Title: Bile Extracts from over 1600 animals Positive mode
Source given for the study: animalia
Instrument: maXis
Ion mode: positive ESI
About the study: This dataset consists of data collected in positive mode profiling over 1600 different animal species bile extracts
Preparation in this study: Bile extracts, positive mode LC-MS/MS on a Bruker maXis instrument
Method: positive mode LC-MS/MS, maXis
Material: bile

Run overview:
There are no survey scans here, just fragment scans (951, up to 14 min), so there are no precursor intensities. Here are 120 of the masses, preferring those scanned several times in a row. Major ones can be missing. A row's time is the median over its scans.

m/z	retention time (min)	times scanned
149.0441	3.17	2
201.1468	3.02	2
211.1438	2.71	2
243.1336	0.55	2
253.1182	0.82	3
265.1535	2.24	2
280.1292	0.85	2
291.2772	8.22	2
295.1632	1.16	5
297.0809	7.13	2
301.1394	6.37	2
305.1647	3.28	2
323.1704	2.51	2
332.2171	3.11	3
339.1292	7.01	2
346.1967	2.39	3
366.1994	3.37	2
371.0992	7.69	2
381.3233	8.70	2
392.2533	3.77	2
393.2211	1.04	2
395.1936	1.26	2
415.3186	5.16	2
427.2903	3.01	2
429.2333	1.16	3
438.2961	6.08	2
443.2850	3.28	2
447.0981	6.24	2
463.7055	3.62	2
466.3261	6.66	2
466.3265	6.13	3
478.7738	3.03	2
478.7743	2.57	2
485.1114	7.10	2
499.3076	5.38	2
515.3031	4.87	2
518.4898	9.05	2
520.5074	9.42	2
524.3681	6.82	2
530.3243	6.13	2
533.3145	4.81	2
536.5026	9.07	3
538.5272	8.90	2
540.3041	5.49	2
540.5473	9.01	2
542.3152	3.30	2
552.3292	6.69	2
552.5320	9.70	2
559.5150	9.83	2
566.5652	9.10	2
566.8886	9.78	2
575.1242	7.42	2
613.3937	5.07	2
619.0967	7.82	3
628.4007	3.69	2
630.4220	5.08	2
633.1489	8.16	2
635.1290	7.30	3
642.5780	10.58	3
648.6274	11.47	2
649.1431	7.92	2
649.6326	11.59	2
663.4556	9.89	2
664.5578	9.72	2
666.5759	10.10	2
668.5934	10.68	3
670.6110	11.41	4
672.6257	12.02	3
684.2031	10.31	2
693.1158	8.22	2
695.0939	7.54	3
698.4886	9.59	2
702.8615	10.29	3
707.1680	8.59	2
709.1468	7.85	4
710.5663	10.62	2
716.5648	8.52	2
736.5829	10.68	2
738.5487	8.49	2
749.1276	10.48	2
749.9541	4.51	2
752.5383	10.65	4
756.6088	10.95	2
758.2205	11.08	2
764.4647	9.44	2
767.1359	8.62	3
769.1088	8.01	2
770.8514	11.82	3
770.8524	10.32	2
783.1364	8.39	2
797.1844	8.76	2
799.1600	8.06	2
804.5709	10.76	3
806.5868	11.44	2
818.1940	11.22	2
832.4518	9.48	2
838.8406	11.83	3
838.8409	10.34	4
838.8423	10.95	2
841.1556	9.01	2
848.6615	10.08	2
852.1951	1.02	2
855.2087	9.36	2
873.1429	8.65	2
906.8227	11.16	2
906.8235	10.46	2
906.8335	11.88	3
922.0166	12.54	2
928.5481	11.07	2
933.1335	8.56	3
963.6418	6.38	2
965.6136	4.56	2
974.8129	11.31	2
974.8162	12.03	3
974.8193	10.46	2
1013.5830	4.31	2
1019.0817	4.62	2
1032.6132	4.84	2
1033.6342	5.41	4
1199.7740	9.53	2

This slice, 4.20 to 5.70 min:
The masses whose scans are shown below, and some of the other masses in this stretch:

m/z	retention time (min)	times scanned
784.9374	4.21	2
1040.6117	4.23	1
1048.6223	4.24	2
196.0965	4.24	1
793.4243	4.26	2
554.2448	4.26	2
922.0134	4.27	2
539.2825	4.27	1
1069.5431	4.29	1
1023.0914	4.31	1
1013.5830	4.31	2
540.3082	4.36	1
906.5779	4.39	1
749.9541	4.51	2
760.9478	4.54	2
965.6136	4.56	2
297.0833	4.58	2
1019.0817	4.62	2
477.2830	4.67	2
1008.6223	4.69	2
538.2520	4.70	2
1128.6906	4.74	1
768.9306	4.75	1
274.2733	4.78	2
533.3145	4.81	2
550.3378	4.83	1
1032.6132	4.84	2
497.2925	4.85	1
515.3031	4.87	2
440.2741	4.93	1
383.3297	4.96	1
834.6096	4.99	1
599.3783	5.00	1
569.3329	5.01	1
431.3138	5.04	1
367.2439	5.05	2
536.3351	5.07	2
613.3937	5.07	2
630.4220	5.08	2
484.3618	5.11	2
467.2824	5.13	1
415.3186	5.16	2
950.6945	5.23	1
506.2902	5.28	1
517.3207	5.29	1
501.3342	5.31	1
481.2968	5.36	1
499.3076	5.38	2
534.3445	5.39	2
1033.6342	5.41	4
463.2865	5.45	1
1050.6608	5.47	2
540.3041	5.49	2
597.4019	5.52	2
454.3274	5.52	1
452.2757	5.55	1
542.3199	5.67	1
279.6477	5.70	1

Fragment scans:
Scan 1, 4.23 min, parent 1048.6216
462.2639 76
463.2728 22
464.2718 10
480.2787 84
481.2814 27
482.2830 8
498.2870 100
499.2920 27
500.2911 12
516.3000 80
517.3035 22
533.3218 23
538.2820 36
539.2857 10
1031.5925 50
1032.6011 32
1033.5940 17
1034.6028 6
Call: The ion is C52H94N3O14S2+. Another ion of the same compound would help confirm this. Estimated probability 0.97.
Fragment ions:
- 1034.6028: C51H92N3O14S2+ (CH2 lost)
- 1031.5925: C52H91N2O14S2+ (NH3 lost)

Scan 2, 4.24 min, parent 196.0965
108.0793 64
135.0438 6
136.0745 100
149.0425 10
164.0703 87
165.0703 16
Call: The ion is C10H14NO3+. Estimated probability 0.98.
Fragment ions:
- 164.0703: C9H10NO2+ (CH4O lost)
- 136.0745: C8H10NO+ (C2H4O2 lost)
- 135.0438: C8H7O2+ (C2H7NO lost)
- 108.0793: C7H10N+ (C3H4O3 lost)

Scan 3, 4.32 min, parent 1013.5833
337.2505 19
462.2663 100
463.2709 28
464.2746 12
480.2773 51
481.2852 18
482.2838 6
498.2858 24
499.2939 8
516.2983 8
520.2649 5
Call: Ion formula probably C52H89N2O13S2+. Another ion of the same compound would help confirm this. Estimated probability 0.60.

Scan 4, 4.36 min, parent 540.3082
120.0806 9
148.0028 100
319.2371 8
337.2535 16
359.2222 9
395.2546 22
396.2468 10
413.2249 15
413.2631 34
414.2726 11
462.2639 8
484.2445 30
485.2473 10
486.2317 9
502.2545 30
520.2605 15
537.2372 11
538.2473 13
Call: Neutral losses: C4H8 to 484.2445. By mass alone: 120.0806 C8H10N+. Formula: undetermined. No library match.

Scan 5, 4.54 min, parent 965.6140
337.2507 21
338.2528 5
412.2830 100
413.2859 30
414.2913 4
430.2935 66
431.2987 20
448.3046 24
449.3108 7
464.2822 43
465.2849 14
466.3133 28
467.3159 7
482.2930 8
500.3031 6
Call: C54H93O10S2+; most likely C27H46O5S as [2M+H]+. No structure assigned. Another ion of the same compound would help confirm this. Estimated probability 0.73.
Fragment ions:
- 337.2507: C24H33O+

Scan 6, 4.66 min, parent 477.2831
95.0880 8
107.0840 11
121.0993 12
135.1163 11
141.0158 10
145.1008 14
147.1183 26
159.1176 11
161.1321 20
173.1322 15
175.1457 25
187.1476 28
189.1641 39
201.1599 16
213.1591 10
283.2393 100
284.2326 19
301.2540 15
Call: Ion formula probably C27H41O7+. Estimated probability 0.65. Class: Steroids and steroid derivatives.
Possible structures (probability):
- CC(OC1OC(C(=O)O)C(O)C(O)C1O)C1CCC2C3CC(O)C4CC(O)CCC4(C)C3CCC12C as [M+H-2H2O]+ 0.06
- CC(=O)C1CCC2C3CCC4CC(OC5OC(C(=O)O)C(O)C(O)C5O)CCC4(C)C3CCC12C as [M+H-H2O]+ (in silico) 0.05
- other 0.89
Fragment ions:
- 301.2540: C21H33O+ (C6H8O6 lost)
- 283.2393: C21H31+ (C6H10O7 lost)
- 189.1641: C14H21+
- 187.1476: C14H19+
- 173.1322: C13H17+
- 161.1321: C12H17+
- 159.1176: C12H15+
- 145.1008: C11H13+
- 135.1163: C10H15+
- 121.0993: C9H13+
- 107.0840: C8H11+

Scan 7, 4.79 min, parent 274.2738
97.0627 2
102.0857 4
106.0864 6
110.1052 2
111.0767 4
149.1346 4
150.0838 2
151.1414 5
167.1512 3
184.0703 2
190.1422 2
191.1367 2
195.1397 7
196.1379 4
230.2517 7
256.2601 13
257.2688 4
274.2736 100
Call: C16H36NO2+; most likely C16H35NO2 as [M+H]+. No structure assigned.

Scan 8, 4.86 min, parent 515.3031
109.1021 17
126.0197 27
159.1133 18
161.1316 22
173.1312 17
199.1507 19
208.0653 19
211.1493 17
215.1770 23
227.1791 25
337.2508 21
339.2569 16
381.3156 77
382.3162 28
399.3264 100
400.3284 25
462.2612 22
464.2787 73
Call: The ion is C27H47O7S+. Estimated probability 1.00. Class: Steroids and steroid derivatives.
Fragment ions:
- 399.3264: C24H47O2S+ (C3O5 lost)
- 381.3156: C24H45OS+ (C3H2O6 lost)
- 337.2508: C24H33O+
- 227.1791: C17H23+
- 215.1770: C16H23+
- 211.1493: C13H23S+
- 199.1507: C12H23S+
- 173.1312: C13H17+
- 161.1316: C12H17+
- 109.1021: C8H13+

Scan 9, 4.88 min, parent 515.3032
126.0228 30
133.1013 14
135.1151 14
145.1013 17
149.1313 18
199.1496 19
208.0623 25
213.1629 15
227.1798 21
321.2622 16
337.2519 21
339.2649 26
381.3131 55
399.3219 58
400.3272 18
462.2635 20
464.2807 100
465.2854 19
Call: Likely 5b-Cyprinol sulfate, CC(CCCC(CO)COS(=O)(=O)O)C1CCC2C3C(O)CC4CC(O)CCC4(C)C3CC(O)C12C or a close isomer (C27H48O8S, [M+H-H2O]+). Estimated probability 0.73. Class: Steroids and steroid derivatives.
Fragment ions:
- 339.2649: C24H35O+
- 227.1798: C17H23+
- 213.1629: C16H21+
- 199.1496: C12H23S+
- 149.1313: C11H17+
- 145.1013: C11H13+
- 135.1151: C10H15+
- 133.1013: C10H13+

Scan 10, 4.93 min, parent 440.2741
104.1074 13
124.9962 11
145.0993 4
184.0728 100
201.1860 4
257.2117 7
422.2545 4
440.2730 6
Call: [M+H]+ of LPC 12:0, C20H42NO7P (rule-based lipid annotation). Branching and the place of the chain on the backbone are not determined.
Fragment ions:
- 440.2730: C20H43NO7P+ precursor
- 257.2117: C15H29O3+ (C5H14NO4P lost)
- 201.1860: C12H25O2+
- 184.0728: C5H15NO4P+
- 145.0993: C11H13+
- 104.1074: C5H14NO+

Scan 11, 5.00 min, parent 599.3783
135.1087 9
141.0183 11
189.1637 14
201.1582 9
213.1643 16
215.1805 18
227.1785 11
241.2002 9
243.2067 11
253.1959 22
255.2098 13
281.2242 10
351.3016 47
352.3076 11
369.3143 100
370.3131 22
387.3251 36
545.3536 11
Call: C32H55O10+; most likely C32H54O10 as [M+H]+. No structure assigned. Estimated probability 0.92. Class: Steroids and steroid derivatives.
Fragment ions:
- 387.3251: C26H43O2+
- 369.3143: C26H41O+
- 281.2242: C21H29+
- 255.2098: C19H27+
- 253.1959: C19H25+
- 227.1785: C17H23+
- 215.1805: C16H23+
- 213.1643: C16H21+
- 189.1637: C14H21+
- 141.0183: C6H5O4+

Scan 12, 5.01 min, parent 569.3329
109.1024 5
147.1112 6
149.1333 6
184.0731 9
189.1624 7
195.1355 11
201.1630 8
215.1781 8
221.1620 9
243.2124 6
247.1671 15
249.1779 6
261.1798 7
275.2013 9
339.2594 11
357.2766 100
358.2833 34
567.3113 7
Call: [M+H]+ of C30H48O10: CC(CCC(=O)O)C1CCC2C3C(O)CC4CC(OC5OC(C(=O)O)C(O)C(O)C5O)CCC4(C)C3CCC12C, or an isomer much like it. Estimated probability 0.90. Class: Steroids and steroid derivatives.
Fragment ions:
- 357.2766: C24H37O2+
- 275.2013: C18H27O2+
- 247.1671: C16H23O2+
- 215.1781: C16H23+
- 201.1630: C15H21+
- 195.1355: C12H19O2+
- 189.1624: C14H21+
- 149.1333: C11H17+

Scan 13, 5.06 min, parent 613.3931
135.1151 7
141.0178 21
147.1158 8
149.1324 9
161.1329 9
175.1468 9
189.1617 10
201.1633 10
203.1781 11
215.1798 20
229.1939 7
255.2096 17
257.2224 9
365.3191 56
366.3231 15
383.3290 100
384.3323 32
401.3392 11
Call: C33H57O10+; most likely C33H56O10 as [M+H]+. No structure assigned. Estimated probability 0.97. Class: Steroids and steroid derivatives.
Fragment ions:
- 401.3392: C27H45O2+
- 383.3290: C27H43O+
- 255.2096: C19H27+
- 229.1939: C17H25+
- 215.1798: C16H23+
- 203.1781: C15H23+
- 201.1633: C15H21+
- 189.1617: C14H21+
- 175.1468: C13H19+
- 161.1329: C12H17+
- 149.1324: C11H17+
- 147.1158: C11H15+
- 141.0178: C6H5O4+
- 135.1151: C10H15+

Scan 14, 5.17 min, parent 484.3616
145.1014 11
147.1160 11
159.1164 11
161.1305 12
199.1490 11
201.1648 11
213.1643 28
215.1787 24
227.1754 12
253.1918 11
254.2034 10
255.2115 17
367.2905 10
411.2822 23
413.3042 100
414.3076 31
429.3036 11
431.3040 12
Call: C27H50NO6+; most likely C27H46O6 as [M+NH4]+. No structure assigned. Estimated probability 0.94. Class: Steroids and steroid derivatives.
Possible structures for C27H46O6 [M+NH4]+ (probability):
- CC(CCCC(C)(O)C(=O)O)C1CCC2C3C(O)CC4CC(O)CCC4(C)C3CC(O)C12C 0.18
- CC(CCCC(CO)C(=O)O)C1CCC2C3C(O)CC4CC(O)CCC4(C)C3CC(O)C12C 0.09
- CC(CCC(O)C(C)C(=O)O)C1CCC2C3C(O)CC4CC(O)CCC4(C)C3CC(O)C12C 0.07
- other 0.66
Fragment ions:
- 413.3042: C27H41O3+
- 255.2115: C19H27+
- 215.1787: C16H23+
- 213.1643: C16H21+
- 201.1648: C15H21+
- 199.1490: C15H19+
- 161.1305: C12H17+
- 159.1164: C12H15+
- 147.1160: C11H15+
- 145.1014: C11H13+

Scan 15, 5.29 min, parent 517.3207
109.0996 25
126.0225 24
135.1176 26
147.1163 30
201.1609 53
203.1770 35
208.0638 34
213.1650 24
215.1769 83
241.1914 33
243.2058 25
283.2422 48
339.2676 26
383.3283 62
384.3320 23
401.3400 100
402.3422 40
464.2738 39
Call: C27H49O7S+; most likely C27H48O7S as [M+H]+. No structure assigned. Estimated probability 0.94. Class: Steroids and steroid derivatives.
Fragment ions:
- 401.3400: C24H49O2S+ (C3O5 lost)
- 215.1769: C16H23+
- 213.1650: C13H25S+
- 203.1770: C15H23+
- 147.1163: C11H15+
- 135.1176: C10H15+
- 109.0996: C8H13+

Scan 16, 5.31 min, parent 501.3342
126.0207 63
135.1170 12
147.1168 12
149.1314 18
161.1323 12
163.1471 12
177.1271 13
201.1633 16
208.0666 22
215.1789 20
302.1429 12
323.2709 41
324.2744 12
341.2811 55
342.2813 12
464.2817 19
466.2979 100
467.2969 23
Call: [M+NH4]+ of C26H45NO5S: Taurolithocholic acid, CC(CCC(=O)NCCS(=O)(=O)O)C1CCC2C3CCC4CC(O)CCC4(C)C3CCC12C, or an isomer much like it. Estimated probability 0.92. Class: Steroids and steroid derivatives.
Possible structures for C26H45NO5S [M+NH4]+ (probability):
- Taurolithocholic acid, CC(CCC(=O)NCCS(=O)(=O)O)C1CCC2C3CCC4CC(O)CCC4(C)C3CCC12C 0.41
- CC(CCC(=O)NCCS(=O)(=O)O)C1CCC2C3CCC4CC(O)CCC4(C)C3CC(C)C12 0.03
- other 0.56
Fragment ions:
- 466.2979: C26H44NO4S+ (H2O + NH3 lost)
- 342.2813: C20H40NOS+ (C6H9NO4 lost)
- 302.1429: C14H24NO4S+ (C12H25NO lost)
- 215.1789: C16H23+
- 201.1633: C15H21+
- 177.1271: C12H17O+
- 163.1471: C12H19+
- 161.1323: C12H17+
- 149.1314: C11H17+
- 147.1168: C11H15+
- 135.1170: C10H15+
- 126.0207: C2H8NO3S+

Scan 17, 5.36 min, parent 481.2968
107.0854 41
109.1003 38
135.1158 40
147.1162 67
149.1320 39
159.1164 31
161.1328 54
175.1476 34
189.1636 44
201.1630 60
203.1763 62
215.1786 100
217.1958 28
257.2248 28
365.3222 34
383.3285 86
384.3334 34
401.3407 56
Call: Appears at about the same time as scan 15, and the two masses fit one molecule, C27H48O7S, as [M+H]+ there and [M+H-2H2O]+ here. That would make the ion C27H45O5S+.
Fragment ions:
- 401.3407: C27H45O2+ (SO3 lost)
- 383.3285: C27H43O+ (H2O4S lost)
- 365.3222: C24H45S+ (C3O5 lost)
- 257.2248: C19H29+
- 215.1786: C16H23+
- 201.1630: C15H21+
- 189.1636: C14H21+
- 175.1476: C13H19+
- 161.1328: C12H17+
- 159.1164: C12H15+
- 149.1320: C11H17+
- 147.1162: C11H15+
- 135.1158: C10H15+
- 109.1003: C8H13+
- 107.0854: C8H11+

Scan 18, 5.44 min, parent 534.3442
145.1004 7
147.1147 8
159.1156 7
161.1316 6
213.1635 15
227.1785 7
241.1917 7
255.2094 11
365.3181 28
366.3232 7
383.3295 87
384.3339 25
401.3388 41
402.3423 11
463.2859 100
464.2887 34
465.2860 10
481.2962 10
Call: Ion formula probably C27H52NO7S+. Estimated probability 0.69.
Fragment ions:
- 481.2962: C27H45O5S+ (2 H2O + NH3 lost)
- 465.2860: C23H45O7S+ (C4H7N lost)
- 463.2859: C27H43O4S+
- 383.3295: C24H47OS+ (C3H5NO6 lost)
- 255.2094: C19H27+
- 227.1785: C17H23+
- 213.1635: C16H21+
- 161.1316: C12H17+
- 159.1156: C12H15+
- 145.1004: C11H13+

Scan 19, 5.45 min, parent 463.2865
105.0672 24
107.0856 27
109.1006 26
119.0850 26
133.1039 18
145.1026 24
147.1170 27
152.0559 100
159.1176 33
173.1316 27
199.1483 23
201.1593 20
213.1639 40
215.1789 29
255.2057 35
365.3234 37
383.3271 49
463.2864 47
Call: C27H43O4S+; most likely C27H46O6S as [M+H-2H2O]+. No structure assigned. Estimated probability 0.85. Class: Steroids and steroid derivatives.
Fragment ions:
- 463.2864: C27H43O4S+ precursor
- 383.3271: C27H43O+ (SO3 lost)
- 215.1789: C16H23+
- 213.1639: C16H21+
- 199.1483: C15H19+
- 173.1316: C13H17+
- 159.1176: C12H15+
- 147.1170: C11H15+
- 145.1026: C8H17S+
- 133.1039: C7H17S+
- 119.0850: C9H11+
- 109.1006: C8H13+
- 107.0856: C8H11+

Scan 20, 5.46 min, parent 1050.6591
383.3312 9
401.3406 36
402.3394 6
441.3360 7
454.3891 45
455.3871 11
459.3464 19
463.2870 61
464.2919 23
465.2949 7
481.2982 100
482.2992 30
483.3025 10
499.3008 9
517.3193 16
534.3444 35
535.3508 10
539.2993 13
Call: C54H100NO14S2+; most likely C27H48O7S as [2M+NH4]+. No structure assigned. Another ion of the same compound would help confirm this. Estimated probability 0.85.
Fragment ions:
- 454.3891: C27H52NO4+
- 402.3394: C23H48NO2S+

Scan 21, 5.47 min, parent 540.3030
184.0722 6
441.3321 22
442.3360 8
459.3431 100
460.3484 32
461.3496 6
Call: C27H48NaO7S+; most likely C27H48O7S as [M+Na]+. No structure assigned. What was isolated is the M+1 isotope of that ion. Estimated probability 0.87.

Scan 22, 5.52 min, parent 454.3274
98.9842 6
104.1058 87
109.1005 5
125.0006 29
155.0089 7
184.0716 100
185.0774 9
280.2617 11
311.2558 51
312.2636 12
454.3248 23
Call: Likely the lipid LPC O-14:0 (C22H48NO6P, [M+H]+). Estimated probability 0.76.
Fragment ions:
- 454.3248: C22H49NO6P+ precursor
- 311.2558: C19H35O3+
- 184.0716: C5H15NO4P+
- 155.0089: C3H8O5P+
- 125.0006: C2H6O4P+
- 109.1005: C8H13+
- 104.1058: C5H14NO+
- 98.9842: H4O4P+

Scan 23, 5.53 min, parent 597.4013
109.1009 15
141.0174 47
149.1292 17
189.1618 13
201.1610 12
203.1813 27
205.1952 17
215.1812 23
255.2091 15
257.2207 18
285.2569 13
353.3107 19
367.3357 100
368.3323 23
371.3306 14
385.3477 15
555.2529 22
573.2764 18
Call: C33H57O9+; most likely C33H56O9 as [M+H]+. No structure assigned. Estimated probability 0.93.
Fragment ions:
- 385.3477: C27H45O+
- 371.3306: C26H43O+
- 367.3357: C27H43+
- 285.2569: C21H33+
- 255.2091: C19H27+
- 205.1952: C15H25+
- 189.1618: C14H21+
- 141.0174: C6H5O4+
- 109.1009: C8H13+

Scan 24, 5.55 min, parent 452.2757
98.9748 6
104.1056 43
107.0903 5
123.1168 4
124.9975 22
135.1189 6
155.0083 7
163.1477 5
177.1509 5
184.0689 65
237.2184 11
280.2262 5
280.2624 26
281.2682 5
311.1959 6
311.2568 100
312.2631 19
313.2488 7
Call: The ion is C21H43NO7P+. Estimated probability 0.99. Class: Glycerophospholipids.
Fragment ions:
- 311.2568: C19H35O3+ (C2H8NO4P lost)
- 311.1959: C14H32O5P+ (C7H11NO2 lost)
- 280.2624: C18H34NO+ (C3H9O6P lost)
- 280.2262: C17H30NO2+
- 237.2184: C16H29O+
- 163.1477: C12H19+
- 123.1168: C9H15+
- 104.1056: C5H14NO+

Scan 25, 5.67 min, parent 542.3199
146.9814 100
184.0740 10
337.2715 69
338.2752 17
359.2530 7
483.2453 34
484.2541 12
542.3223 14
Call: C26H50NNaO7P+; most likely C26H50NO7P as [M+Na]+. No structure assigned. Estimated probability 0.98. Class: Glycerophospholipids.
Fragment ions:
- 542.3223: C26H50NNaO7P+ precursor
- 483.2453: C23H41NaO7P+ (C3H9N lost)
- 359.2530: C21H36NaO3+ (C5H14NO4P lost)
- 146.9814: C2H5NaO4P+

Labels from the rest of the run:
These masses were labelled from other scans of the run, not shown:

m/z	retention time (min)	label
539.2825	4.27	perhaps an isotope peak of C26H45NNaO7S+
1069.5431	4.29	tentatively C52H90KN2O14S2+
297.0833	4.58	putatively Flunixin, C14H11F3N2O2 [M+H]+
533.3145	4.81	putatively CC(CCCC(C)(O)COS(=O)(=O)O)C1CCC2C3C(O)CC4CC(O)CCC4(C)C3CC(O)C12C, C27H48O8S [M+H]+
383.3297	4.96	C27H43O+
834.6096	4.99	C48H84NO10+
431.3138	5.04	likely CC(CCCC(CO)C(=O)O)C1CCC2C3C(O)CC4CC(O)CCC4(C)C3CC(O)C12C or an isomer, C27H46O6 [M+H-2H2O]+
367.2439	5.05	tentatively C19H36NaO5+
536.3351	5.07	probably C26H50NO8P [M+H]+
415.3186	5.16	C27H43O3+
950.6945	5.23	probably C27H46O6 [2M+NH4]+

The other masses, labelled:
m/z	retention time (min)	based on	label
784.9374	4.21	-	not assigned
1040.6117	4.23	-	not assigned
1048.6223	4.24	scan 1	probably C52H94N3O14S2+
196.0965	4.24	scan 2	C10H14NO3+
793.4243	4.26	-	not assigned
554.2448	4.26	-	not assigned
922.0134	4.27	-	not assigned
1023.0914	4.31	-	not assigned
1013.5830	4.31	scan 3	tentatively C52H89N2O13S2+
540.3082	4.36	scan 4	not assigned
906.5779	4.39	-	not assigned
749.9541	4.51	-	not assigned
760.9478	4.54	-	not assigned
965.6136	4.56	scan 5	probably C27H46O5S [2M+H]+
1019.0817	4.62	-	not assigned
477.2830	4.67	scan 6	tentatively C27H41O7+
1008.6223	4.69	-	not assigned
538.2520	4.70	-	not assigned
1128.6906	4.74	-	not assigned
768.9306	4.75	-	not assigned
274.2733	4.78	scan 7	probably C16H35NO2 [M+H]+
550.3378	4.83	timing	probably [M+NH4]+ of the molecule that gives 533.3145 (C27H48O8S)
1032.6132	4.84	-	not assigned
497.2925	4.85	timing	probably [M+H-2H2O]+ of the molecule that gives 515.3031 (likely 5b-Cyprinol sulfate or an isomer)
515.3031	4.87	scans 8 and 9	likely 5b-Cyprinol sulfate or an isomer, C27H48O8S [M+H-H2O]+
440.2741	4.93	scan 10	LPC 12:0, C20H42NO7P [M+H]+
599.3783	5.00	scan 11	probably C32H54O10 [M+H]+
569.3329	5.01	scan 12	CC(CCC(=O)O)C1CCC2C3C(O)CC4CC(OC5OC(C(=O)O)C(O)C(O)C5O)CCC4(C)C3CCC12C or an isomer, C30H48O10 [M+H]+
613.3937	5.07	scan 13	probably C33H56O10 [M+H]+
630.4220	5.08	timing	probably [M+NH4]+ of the molecule that gives 613.3937 (C33H56O10)
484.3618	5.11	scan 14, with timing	probably [M+NH4]+ of the molecule that gives 431.3138 (C27H46O6)
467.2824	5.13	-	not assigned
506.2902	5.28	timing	probably [M+Na]+ of the molecule that gives 501.3342 (Taurolithocholic acid or an isomer)
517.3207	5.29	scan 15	probably C27H48O7S [M+H]+
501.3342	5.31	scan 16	Taurolithocholic acid or an isomer, C26H45NO5S [M+NH4]+
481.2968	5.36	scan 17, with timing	probably [M+H-2H2O]+ of the molecule that gives 517.3207 (C27H48O7S)
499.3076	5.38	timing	probably [M+H]+ of the molecule that gives 463.2865 (C27H46O6S)
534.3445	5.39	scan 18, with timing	probably [M+NH4]+ of the molecule that gives 1050.6608 (C27H48O7S)
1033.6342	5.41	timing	probably [2M+H]+ of the molecule that gives 1050.6608 (C27H48O7S)
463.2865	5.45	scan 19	probably C27H46O6S [M+H-2H2O]+
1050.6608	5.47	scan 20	probably C27H48O7S [2M+NH4]+
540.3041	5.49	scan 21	perhaps an isotope peak of C27H48NaO7S+
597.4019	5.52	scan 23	probably C33H56O9 [M+H]+
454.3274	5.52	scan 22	likely LPC O-14:0, C22H48NO6P [M+H]+
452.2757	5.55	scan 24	C21H43NO7P+
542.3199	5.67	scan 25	probably C26H50NO7P [M+Na]+
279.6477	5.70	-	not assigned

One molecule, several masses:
- At 4.81 min, 2 masses probably come from one molecule, putatively CC(CCCC(C)(O)COS(=O)(=O)O)C1CCC2C3C(O)CC4CC(O)CCC4(C)C3CC(O)C12C (C27H48O8S): 533.3145 [M+H]+ and 550.3378 [M+NH4]+.
- At 4.87 min, 2 masses probably come from one molecule, likely 5b-Cyprinol sulfate or an isomer (C27H48O8S): 515.3031 [M+H-H2O]+ and 497.2925 [M+H-2H2O]+.
- At 5.04 min, 2 masses probably come from one molecule, likely CC(CCCC(CO)C(=O)O)C1CCC2C3C(O)CC4CC(O)CCC4(C)C3CC(O)C12C or an isomer (C27H46O6): 431.3138 [M+H-2H2O]+ and 484.3618 [M+NH4]+.
- At 5.07 min, 2 masses probably come from one molecule, C33H56O10: 613.3937 [M+H]+ and 630.4220 [M+NH4]+.
- At 5.29 min, 2 masses probably come from one molecule, C27H48O7S: 517.3207 [M+H]+ and 481.2968 [M+H-2H2O]+.
- At 5.31 min, 2 masses probably come from one molecule, Taurolithocholic acid or an isomer (C26H45NO5S): 501.3342 [M+NH4]+ and 506.2902 [M+Na]+.
- At 5.45 min, 2 masses probably come from one molecule, C27H46O6S: 463.2865 [M+H-2H2O]+ and 499.3076 [M+H]+.
- At 5.47 min, 3 masses probably come from one molecule, C27H48O7S: 1050.6608 [2M+NH4]+, 534.3445 [M+NH4]+ and 1033.6342 [2M+H]+.